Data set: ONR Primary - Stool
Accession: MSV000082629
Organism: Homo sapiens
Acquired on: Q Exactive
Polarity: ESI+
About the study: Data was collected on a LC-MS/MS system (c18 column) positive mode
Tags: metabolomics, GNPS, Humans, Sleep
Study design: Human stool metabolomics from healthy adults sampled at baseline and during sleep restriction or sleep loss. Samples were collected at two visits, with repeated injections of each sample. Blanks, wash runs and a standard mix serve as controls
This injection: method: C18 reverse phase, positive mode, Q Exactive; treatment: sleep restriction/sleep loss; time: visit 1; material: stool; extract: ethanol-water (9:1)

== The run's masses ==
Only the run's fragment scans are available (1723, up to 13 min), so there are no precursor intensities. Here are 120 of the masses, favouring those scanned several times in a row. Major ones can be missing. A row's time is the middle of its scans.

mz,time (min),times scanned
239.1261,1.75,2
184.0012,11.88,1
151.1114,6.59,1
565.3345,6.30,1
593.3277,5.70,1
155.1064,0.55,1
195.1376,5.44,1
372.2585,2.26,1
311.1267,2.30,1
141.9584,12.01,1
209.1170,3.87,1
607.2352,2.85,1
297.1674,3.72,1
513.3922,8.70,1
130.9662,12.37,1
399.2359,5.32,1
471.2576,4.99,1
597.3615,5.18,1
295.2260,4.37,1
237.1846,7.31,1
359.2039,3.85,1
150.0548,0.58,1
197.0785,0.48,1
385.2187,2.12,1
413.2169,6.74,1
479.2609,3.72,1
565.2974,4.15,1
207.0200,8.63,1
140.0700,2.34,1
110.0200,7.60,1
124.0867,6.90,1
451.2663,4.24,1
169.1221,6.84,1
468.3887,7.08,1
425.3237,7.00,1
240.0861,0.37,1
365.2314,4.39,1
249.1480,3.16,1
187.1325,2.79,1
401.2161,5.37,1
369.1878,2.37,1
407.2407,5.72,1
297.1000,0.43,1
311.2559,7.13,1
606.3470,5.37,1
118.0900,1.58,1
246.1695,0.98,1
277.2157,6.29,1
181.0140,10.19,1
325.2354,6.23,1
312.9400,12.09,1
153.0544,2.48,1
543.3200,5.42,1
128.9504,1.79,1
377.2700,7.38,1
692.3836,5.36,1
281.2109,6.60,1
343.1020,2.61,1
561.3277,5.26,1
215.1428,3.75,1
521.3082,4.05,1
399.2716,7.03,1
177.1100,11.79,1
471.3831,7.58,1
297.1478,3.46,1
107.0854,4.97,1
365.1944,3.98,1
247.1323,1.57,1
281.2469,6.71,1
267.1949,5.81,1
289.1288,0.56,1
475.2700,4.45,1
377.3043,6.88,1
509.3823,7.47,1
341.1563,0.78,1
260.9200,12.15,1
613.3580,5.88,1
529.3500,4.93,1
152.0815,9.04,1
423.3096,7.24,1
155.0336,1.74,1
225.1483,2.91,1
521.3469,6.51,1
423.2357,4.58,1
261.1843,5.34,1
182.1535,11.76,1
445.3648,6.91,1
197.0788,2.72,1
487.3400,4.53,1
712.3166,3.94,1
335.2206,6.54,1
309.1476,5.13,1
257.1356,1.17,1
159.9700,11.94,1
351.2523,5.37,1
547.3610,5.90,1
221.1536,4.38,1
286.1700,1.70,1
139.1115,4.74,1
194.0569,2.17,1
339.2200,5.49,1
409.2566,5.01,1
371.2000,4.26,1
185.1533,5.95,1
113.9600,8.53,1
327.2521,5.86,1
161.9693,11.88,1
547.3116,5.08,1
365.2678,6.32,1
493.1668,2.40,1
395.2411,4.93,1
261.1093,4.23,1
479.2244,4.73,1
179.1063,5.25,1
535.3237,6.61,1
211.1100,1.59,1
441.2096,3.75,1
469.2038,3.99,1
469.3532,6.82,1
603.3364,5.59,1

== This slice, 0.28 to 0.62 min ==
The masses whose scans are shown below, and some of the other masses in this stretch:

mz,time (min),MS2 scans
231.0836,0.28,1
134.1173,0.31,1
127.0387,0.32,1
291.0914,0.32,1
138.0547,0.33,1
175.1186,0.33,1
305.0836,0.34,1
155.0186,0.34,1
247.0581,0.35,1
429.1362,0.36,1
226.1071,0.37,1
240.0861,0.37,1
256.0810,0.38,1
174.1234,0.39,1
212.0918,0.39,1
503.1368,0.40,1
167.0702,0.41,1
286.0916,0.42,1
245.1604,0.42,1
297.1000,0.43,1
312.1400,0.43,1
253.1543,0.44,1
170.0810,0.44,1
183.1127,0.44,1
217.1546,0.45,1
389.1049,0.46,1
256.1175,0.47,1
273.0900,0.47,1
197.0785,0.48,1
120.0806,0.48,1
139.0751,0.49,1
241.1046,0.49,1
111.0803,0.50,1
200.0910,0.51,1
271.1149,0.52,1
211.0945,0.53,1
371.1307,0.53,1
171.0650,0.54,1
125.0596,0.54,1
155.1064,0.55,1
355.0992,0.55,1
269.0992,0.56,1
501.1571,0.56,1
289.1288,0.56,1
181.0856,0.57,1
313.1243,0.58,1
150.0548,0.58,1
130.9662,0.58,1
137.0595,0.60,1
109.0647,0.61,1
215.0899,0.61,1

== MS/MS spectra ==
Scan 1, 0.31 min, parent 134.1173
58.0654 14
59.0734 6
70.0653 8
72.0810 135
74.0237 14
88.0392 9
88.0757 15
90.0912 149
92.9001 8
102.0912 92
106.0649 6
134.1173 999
Ion formula C6H16NO2+; adduct and structure open.
Peaks:
58.0654 C3H8N+ loss of C3H8O2
70.0653 C4H8N+
72.0810 C4H10N+ loss of C2H6O2
88.0757 C4H10NO+ loss of C2H6O
90.0912 C4H12NO+ loss of C2H4O
102.0912 C5H12NO+ loss of CH4O
134.1173 C6H16NO2+ (precursor)
Possible structures (probability):
bis(2-hydroxyethyl)-dimethylazanium, C[N+](C)(CCO)CCO as [M]+ (46%)
Ethyl diethanolamine, CCN(CCO)CCO as [M+H]+ (3%)
not listed (51%)

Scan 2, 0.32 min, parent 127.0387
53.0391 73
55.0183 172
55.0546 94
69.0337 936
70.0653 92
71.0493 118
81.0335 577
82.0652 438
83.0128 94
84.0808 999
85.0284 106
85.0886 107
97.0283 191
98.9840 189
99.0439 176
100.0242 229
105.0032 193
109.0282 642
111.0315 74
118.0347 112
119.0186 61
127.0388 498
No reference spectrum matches. No confident formula. Precursor loses H2O to 109.0282, CO to 99.0439, CH2O to 97.0283, CH2O2 to 81.0335. Low-mass fragments fit 109.0282 C6H5O2+, 99.0439 C5H7O2+, 97.0283 C5H5O2+, 85.0284 C4H5O2+, 83.0128 C4H3O2+, 81.0335 C5H5O+, 71.0493 C4H7O+, 69.0337 C4H5O+, 55.0546 C4H7+, 55.0183 C3H3O+, 53.0391 C4H5+.

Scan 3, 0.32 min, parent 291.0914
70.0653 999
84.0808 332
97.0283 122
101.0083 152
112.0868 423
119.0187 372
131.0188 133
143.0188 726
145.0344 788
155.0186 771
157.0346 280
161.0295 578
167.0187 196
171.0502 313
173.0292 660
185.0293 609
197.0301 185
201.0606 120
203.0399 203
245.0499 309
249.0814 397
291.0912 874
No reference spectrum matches. No confident formula. Precursor loses C2H2O to 249.0814, C2H6O to 245.0499, C6H10O4 to 145.0344. Low-mass fragments fit 112.0868 C5H10N3+, 97.0283 C5H5O2+, 84.0808 C5H10N+, 70.0653 C4H8N+. Commonly read as 84.0808 (lysine or pipecolate immonium), 70.0653 (proline immonium), though other structures fit.

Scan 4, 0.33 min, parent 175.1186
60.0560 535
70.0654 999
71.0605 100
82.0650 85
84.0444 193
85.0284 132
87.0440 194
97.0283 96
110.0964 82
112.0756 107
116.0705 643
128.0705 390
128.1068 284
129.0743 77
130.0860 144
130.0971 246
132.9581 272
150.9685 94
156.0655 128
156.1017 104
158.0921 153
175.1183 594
Ion formula C6H15N4O2+; adduct and structure open.
Peaks:
70.0654 C4H8N+
71.0605 C3H7N2+
82.0650 C5H8N+ loss of CH7N3O2
84.0444 C4H6NO+ loss of C2H9N3O
85.0284 C4H5O2+ loss of C2H10N4
87.0440 C4H7O2+ loss of C2H8N4
116.0705 C5H10NO2+ loss of CH5N3
130.0971 C5H12N3O+ loss of CH3NO
158.0921 C6H12N3O2+ loss of NH3
175.1183 C6H15N4O2+ (precursor)

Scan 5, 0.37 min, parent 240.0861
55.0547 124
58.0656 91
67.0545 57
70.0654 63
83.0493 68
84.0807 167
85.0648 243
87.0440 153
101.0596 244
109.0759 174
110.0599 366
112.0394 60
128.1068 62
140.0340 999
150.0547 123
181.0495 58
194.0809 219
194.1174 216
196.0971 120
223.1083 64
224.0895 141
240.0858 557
Likely formula C11H13NO5 ([M+H]+, ion C11H14NO5+).
Peaks:
55.0547 C4H7+
58.0656 C3H8N+
67.0545 C5H7+
70.0654 C4H8N+
83.0493 C5H7O+
84.0807 C5H10N+
85.0648 C5H9O+
87.0440 C4H7O2+
101.0596 C5H9O2+
110.0599 C6H8NO+
112.0394 C5H6NO2+
140.0340 C6H6NO3+
150.0547 C8H8NO2+ loss of C3H6O3
181.0495 C9H9O4+ loss of C2H5NO
194.0809 C10H12NO3+ loss of CH2O2
196.0971 C10H14NO3+ loss of CO2
240.0858 C11H14NO5+ (precursor)

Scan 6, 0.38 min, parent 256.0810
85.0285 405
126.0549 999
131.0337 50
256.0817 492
Ion formula C11H14NO6+; adduct and structure open. Class: Carboxylic acids and derivatives.
Peaks:
85.0285 C4H5O2+
126.0549 C6H8NO2+
131.0337 C5H7O4+
256.0817 C11H14NO6+ (precursor)
Possible structures for C11H13NO6 [M+H]+ (probability):
Diroximel, COC(=O)C=CC(=O)OCCN1C(=O)CCC1=O (36%)
2-(3-hydroxy-2-methyl-4-oxo-1-pyridinyl)pentanedioic acid, Cc1c(O)c(=O)ccn1C(CCC(=O)O)C(=O)O (20%)
not listed (44%)

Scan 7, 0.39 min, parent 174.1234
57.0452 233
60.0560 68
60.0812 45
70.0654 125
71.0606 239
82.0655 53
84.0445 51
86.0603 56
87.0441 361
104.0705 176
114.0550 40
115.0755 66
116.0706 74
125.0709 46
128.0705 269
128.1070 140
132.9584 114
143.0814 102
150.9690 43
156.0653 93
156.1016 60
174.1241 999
Likely formula C7H15N3O2 ([M+H]+, ion C7H16N3O2+).
Peaks:
57.0452 C2H5N2+
60.0812 C3H10N+
70.0654 C4H8N+
71.0606 C3H7N2+
82.0655 C5H8N+ loss of C2H8N2O2
84.0445 C4H6NO+ loss of C3H10N2O
86.0603 C4H8NO+ loss of C3H8N2O
87.0441 C4H7O2+ loss of C3H9N3
104.0705 C4H10NO2+ loss of C3H6N2
114.0550 C5H8NO2+ loss of C2H8N2
115.0755 C6H11O2+ loss of CH5N3
116.0706 C5H10NO2+ loss of C2H6N2
125.0709 C6H9N2O+
128.0705 C6H10NO2+ loss of CH6N2
143.0814 C6H11N2O2+ loss of CH5N
174.1241 C7H16N3O2+ (precursor)
Possible structures for C7H15N3O2 [M+H]+ (probability):
CN=C(NC)NCCCC(=O)O (in silico) (22%)
not listed (78%)

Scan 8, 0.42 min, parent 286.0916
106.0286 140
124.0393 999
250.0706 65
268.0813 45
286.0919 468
Ion formula C12H16NO7+; adduct and structure open.
Peaks:
106.0286 C6H4NO+
124.0393 C6H6NO2+
250.0706 C12H12NO5+ loss of 2 H2O
268.0813 C12H14NO6+ loss of H2O
286.0919 C12H16NO7+ (precursor)
Possible structures (probability):
Buchananine, O=C(OCC1OC(O)C(O)C(O)C1O)c1cccnc1 as [M+H]+ (25%)
O=CC(O)C(O)C(O)C(O)COC(=O)c1ccncc1 as [M+H]+ (6%)
O=CC(O)C(O)C(O)C(O)COC(=O)c1cccnc1 as [M+H]+ (5%)
N-Glucosylnicotinate, O=C(O)c1ccc[n+](C2OC(CO)C(O)C(O)C2O)c1 as [M]+ (3%)
not listed (61%)

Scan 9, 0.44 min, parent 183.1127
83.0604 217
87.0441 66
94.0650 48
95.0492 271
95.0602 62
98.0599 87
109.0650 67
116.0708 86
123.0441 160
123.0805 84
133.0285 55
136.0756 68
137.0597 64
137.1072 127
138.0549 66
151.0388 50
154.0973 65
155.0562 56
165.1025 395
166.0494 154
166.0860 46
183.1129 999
Likely formula C9H14N2O2 ([M+H]+, ion C9H15N2O2+).
Peaks:
83.0604 C4H7N2+
87.0441 C4H7O2+ loss of C5H8N2
94.0650 C6H8N+ loss of C3H7NO2
95.0492 C6H7O+ loss of C3H8N2O
95.0602 C5H7N2+ loss of C4H8O2
98.0599 C5H8NO+ loss of C4H7NO
109.0650 C7H9O+ loss of C2H6N2O
116.0708 C5H10NO2+ loss of C4H5N
123.0441 C7H7O2+ loss of C2H8N2
136.0756 C8H10NO+ loss of CH5NO
137.0597 C8H9O2+ loss of CH6N2
137.1072 C8H13N2+ loss of CH2O2
138.0549 C7H8NO2+ loss of C2H7N
165.1025 C9H13N2O+ loss of H2O
166.0860 C9H12NO2+ loss of NH3
183.1129 C9H15N2O2+ (precursor)

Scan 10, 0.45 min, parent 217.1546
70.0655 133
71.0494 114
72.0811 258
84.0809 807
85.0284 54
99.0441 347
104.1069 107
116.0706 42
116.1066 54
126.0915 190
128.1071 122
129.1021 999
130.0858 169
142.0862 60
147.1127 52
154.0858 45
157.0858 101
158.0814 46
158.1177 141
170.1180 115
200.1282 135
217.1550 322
Likely formula C10H20N2O3 ([M+H]+, ion C10H21N2O3+). Class: Carboxylic acids and derivatives.
Peaks:
70.0655 C4H8N+
71.0494 C4H7O+
72.0811 C4H10N+
84.0809 C5H10N+
85.0284 C4H5O2+
99.0441 C5H7O2+
104.1069 C5H14NO+
116.0706 C5H10NO2+
116.1066 C6H14NO+
126.0915 C7H12NO+ loss of C3H9NO2
128.1071 C7H14NO+ loss of C3H7NO2
129.1021 C6H13N2O+ loss of C4H8O2
130.0858 C6H12NO2+ loss of C4H9NO
142.0862 C7H12NO2+ loss of C3H9NO
147.1127 C6H15N2O2+ loss of C4H6O
154.0858 C8H12NO2+
157.0858 C8H13O3+ loss of C2H8N2
158.0814 C7H12NO3+ loss of C3H9N
158.1177 C8H16NO2+ loss of C2H5NO
170.1180 C9H16NO2+ loss of CH5NO
200.1282 C10H18NO3+ loss of NH3
217.1550 C10H21N2O3+ (precursor)
Possible structures for C10H20N2O3 [M+H]+ (probability):
ethyl (2S)-2-acetamido-6-aminohexanoate, CCOC(=O)C(CCCCN)NC(C)=O (15%)
Lys-C4:0, CCCC(=O)NC(CCCCN)C(=O)O (4%)
not listed (81%)

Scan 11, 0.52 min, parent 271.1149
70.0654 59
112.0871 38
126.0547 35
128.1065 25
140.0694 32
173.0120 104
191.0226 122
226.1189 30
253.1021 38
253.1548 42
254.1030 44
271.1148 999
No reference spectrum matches. No confident formula. Low-mass fragments fit 128.1065 C7H14NO+, 126.0547 C6H8NO2+, 112.0871 C5H10N3+, 70.0654 C4H8N+. Commonly read as 70.0654 (proline immonium), though other structures fit.

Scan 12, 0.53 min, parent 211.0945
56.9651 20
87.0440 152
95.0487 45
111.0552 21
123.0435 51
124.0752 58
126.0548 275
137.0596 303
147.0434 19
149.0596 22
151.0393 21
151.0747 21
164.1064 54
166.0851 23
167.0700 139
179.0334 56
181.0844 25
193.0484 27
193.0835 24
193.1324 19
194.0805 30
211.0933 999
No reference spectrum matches. No confident formula. Low-mass fragments fit 137.0596 C8H9O2+, 95.0487 C6H7O+, 87.0440 C4H7O2+.

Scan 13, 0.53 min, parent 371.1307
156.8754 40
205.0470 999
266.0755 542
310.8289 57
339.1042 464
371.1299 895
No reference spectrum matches. Formula candidates: C15H24NaO9+, score 0.58. The first would be C15H24O9 as [M+Na]+. If C15H24NaO9+: fragments: 339.1042 C14H20NaO8+, 205.0470 C9H10NaO4+. Precursor loses CH4O to 339.1042.

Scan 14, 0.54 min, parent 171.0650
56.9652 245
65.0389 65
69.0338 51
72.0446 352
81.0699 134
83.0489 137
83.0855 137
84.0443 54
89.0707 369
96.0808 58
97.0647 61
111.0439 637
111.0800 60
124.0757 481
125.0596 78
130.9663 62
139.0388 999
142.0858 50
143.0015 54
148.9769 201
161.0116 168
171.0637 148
Likely formula C8H10O4 ([M+H]+, ion C8H11O4+).
Peaks:
65.0389 C5H5+
69.0338 C4H5O+
81.0699 C6H9+ loss of C2H2O4
83.0489 C5H7O+ loss of C3H4O3
83.0855 C6H11+ loss of C2O4
97.0647 C6H9O+ loss of C2H2O3
111.0439 C6H7O2+ loss of C2H4O2
125.0596 C7H9O2+ loss of CH2O2
139.0388 C7H7O3+ loss of CH4O
171.0637 C8H11O4+ (precursor)

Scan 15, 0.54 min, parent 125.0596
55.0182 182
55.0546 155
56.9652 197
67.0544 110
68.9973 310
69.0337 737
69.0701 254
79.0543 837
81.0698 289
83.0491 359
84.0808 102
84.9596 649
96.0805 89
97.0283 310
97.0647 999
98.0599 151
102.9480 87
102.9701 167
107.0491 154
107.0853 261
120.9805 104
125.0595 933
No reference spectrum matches. No confident formula. Precursor loses CO to 97.0647, C2H2O to 83.0491, CH2O2 to 79.0543, C4H8 to 68.9973. Low-mass fragments fit 107.0491 C7H7O+, 97.0647 C6H9O+, 97.0283 C5H5O2+, 83.0491 C5H7O+, 81.0698 C6H9+, 79.0543 C6H7+, 69.0701 C5H9+, 69.0337 C4H5O+, 67.0544 C5H7+, 55.0546 C4H7+, 55.0182 C3H3O+.

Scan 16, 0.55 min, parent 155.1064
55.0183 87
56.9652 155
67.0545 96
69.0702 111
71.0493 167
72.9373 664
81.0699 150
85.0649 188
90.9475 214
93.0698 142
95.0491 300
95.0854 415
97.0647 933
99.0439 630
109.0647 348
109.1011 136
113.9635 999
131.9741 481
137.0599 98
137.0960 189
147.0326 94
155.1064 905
Likely formula C9H14O2 ([M+H]+, ion C9H15O2+).
Peaks:
55.0183 C3H3O+
67.0545 C5H7+ loss of C4H8O2
69.0702 C5H9+ loss of C4H6O2
71.0493 C4H7O+ loss of C5H8O
81.0699 C6H9+ loss of C3H6O2
85.0649 C5H9O+ loss of C4H6O
93.0698 C7H9+ loss of C2H6O2
95.0491 C6H7O+ loss of C3H8O
95.0854 C7H11+ loss of C2H4O2
97.0647 C6H9O+ loss of C3H6O
99.0439 C5H7O2+ loss of C4H8
109.0647 C7H9O+ loss of C2H6O
109.1011 C8H13+ loss of CH2O2
137.0960 C9H13O+ loss of H2O
155.1064 C9H15O2+ (precursor)

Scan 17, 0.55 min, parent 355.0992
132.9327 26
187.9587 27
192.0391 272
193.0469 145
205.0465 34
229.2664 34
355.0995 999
[M+Na]+ of C14H20O9; a weak lead is Leonuriside A, COc1cc(O)cc(OC)c1OC1OC(CO)C(O)C(O)C1O or something close to it.
Peaks:
192.0391 C8H9NaO4+•
193.0469 C8H10NaO4+
205.0465 C9H10NaO4+
355.0995 C14H20NaO9+ (precursor)
Possible structures for C14H20O9 [M+Na]+ (probability):
Leonuriside A, COc1cc(O)cc(OC)c1OC1OC(CO)C(O)C(O)C1O (32%)
Koaburaside, COc1cc(OC2OC(CO)C(O)C(O)C2O)cc(OC)c1O (16%)
not listed (52%)

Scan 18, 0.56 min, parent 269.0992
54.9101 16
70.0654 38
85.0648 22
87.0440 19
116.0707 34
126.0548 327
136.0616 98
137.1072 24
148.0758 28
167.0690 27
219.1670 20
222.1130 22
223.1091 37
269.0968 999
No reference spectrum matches. Formula candidates: C9H13N6O4+, score 0.34. Low-mass fragments fit 137.1072 C8H13N2+, 136.0616 C5H6N5+, 126.0548 C6H8NO2+, 116.0707 C5H10NO2+, 87.0440 C4H7O2+, 85.0648 C5H9O+, 70.0654 C4H8N+. Commonly read as 136.0616 (protonated adenine), though other structures fit.

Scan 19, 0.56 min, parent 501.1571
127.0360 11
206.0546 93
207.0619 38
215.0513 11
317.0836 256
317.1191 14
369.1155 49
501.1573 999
[M+Na]+ of C20H30O13; a weak lead is COc1cc(OC)c(OC2OC(COC3OCC(O)(CO)C3O)C(O)C(O)C2O)c(OC)c1 or something close to it. Class: Organooxygen compounds.
Peaks:
127.0360 C4H8NaO3+
206.0546 C9H11NaO4+•
207.0619 C9H12NaO4+
317.0836 C11H18NaO9+
369.1155 C15H22NaO9+
501.1573 C20H30NaO13+ (precursor)

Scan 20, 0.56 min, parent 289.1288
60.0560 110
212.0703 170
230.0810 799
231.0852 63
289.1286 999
Tentative composition C14H17N4O3+.
Peaks:
212.0703 C13H10NO2+ loss of CH7N3O
230.0810 C13H12NO3+ loss of CH5N3
289.1286 C14H17N4O3+ (precursor)

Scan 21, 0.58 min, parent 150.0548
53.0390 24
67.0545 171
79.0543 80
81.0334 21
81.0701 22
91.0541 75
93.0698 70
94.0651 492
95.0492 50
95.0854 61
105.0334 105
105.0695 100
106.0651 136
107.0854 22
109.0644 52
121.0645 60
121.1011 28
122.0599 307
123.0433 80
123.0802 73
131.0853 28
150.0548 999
Ion formula C8H8NO2+; adduct and structure open.
Peaks:
53.0390 C4H5+ loss of C4H3NO2
67.0545 C5H7+ loss of C3HNO2
79.0543 C6H7+ loss of C2HNO2
81.0334 C5H5O+ loss of C3H3NO
91.0541 C7H7+ loss of CHNO2
94.0651 C6H8N+ loss of C2O2
95.0492 C6H7O+ loss of C2HNO
105.0334 C7H5O+ loss of CH3NO
106.0651 C7H8N+ loss of CO2
122.0599 C7H8NO+ loss of CO
123.0433 C7H7O2+ loss of HCN
150.0548 C8H8NO2+ (precursor)

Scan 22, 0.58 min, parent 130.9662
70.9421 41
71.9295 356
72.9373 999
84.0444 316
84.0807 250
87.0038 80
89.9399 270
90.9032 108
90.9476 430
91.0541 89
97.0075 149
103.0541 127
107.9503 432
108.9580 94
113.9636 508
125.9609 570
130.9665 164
Reads as inorganic or metal-containing ion.

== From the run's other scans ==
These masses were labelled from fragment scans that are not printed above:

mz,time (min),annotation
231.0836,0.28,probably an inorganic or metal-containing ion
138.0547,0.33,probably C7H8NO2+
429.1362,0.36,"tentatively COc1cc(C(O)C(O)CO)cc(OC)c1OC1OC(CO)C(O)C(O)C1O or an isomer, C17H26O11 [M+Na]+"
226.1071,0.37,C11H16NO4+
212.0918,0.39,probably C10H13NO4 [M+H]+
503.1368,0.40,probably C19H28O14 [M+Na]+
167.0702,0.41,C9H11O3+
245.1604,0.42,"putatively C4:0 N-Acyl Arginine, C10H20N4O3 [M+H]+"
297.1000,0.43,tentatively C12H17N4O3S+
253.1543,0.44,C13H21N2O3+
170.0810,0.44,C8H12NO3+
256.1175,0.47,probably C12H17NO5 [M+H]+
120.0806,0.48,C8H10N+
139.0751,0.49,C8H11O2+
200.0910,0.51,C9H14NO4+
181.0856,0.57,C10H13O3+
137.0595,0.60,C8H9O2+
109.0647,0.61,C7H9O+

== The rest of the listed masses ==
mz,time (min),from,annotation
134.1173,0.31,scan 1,C6H16NO2+
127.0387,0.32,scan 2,unlabelled
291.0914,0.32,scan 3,unlabelled
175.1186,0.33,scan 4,C6H15N4O2+
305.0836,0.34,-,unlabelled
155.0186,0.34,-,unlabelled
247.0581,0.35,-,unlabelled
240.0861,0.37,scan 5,probably C11H13NO5 [M+H]+
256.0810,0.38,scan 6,C11H14NO6+
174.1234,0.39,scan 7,probably C7H15N3O2 [M+H]+
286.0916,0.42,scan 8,C12H16NO7+
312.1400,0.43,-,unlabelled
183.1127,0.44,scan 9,probably C9H14N2O2 [M+H]+
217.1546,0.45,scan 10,probably C10H20N2O3 [M+H]+
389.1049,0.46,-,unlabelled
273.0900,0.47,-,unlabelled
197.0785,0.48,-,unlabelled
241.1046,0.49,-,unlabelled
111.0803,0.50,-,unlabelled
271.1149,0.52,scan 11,unlabelled
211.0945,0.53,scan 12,unlabelled
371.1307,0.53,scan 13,unlabelled
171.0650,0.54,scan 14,probably C8H10O4 [M+H]+
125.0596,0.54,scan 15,unlabelled
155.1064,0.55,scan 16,probably C9H14O2 [M+H]+
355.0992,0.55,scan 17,"tentatively Leonuriside A or an isomer, C14H20O9 [M+Na]+"
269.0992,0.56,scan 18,unlabelled
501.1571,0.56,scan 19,"tentatively COc1cc(OC)c(OC2OC(COC3OCC(O)(CO)C3O)C(O)C(O)C2O)c(OC)c1 or an isomer, C20H30O13 [M+Na]+"
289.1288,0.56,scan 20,tentatively C14H17N4O3+
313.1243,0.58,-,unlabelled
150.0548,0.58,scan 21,C8H8NO2+
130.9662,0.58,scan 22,probably an inorganic or metal-containing ion
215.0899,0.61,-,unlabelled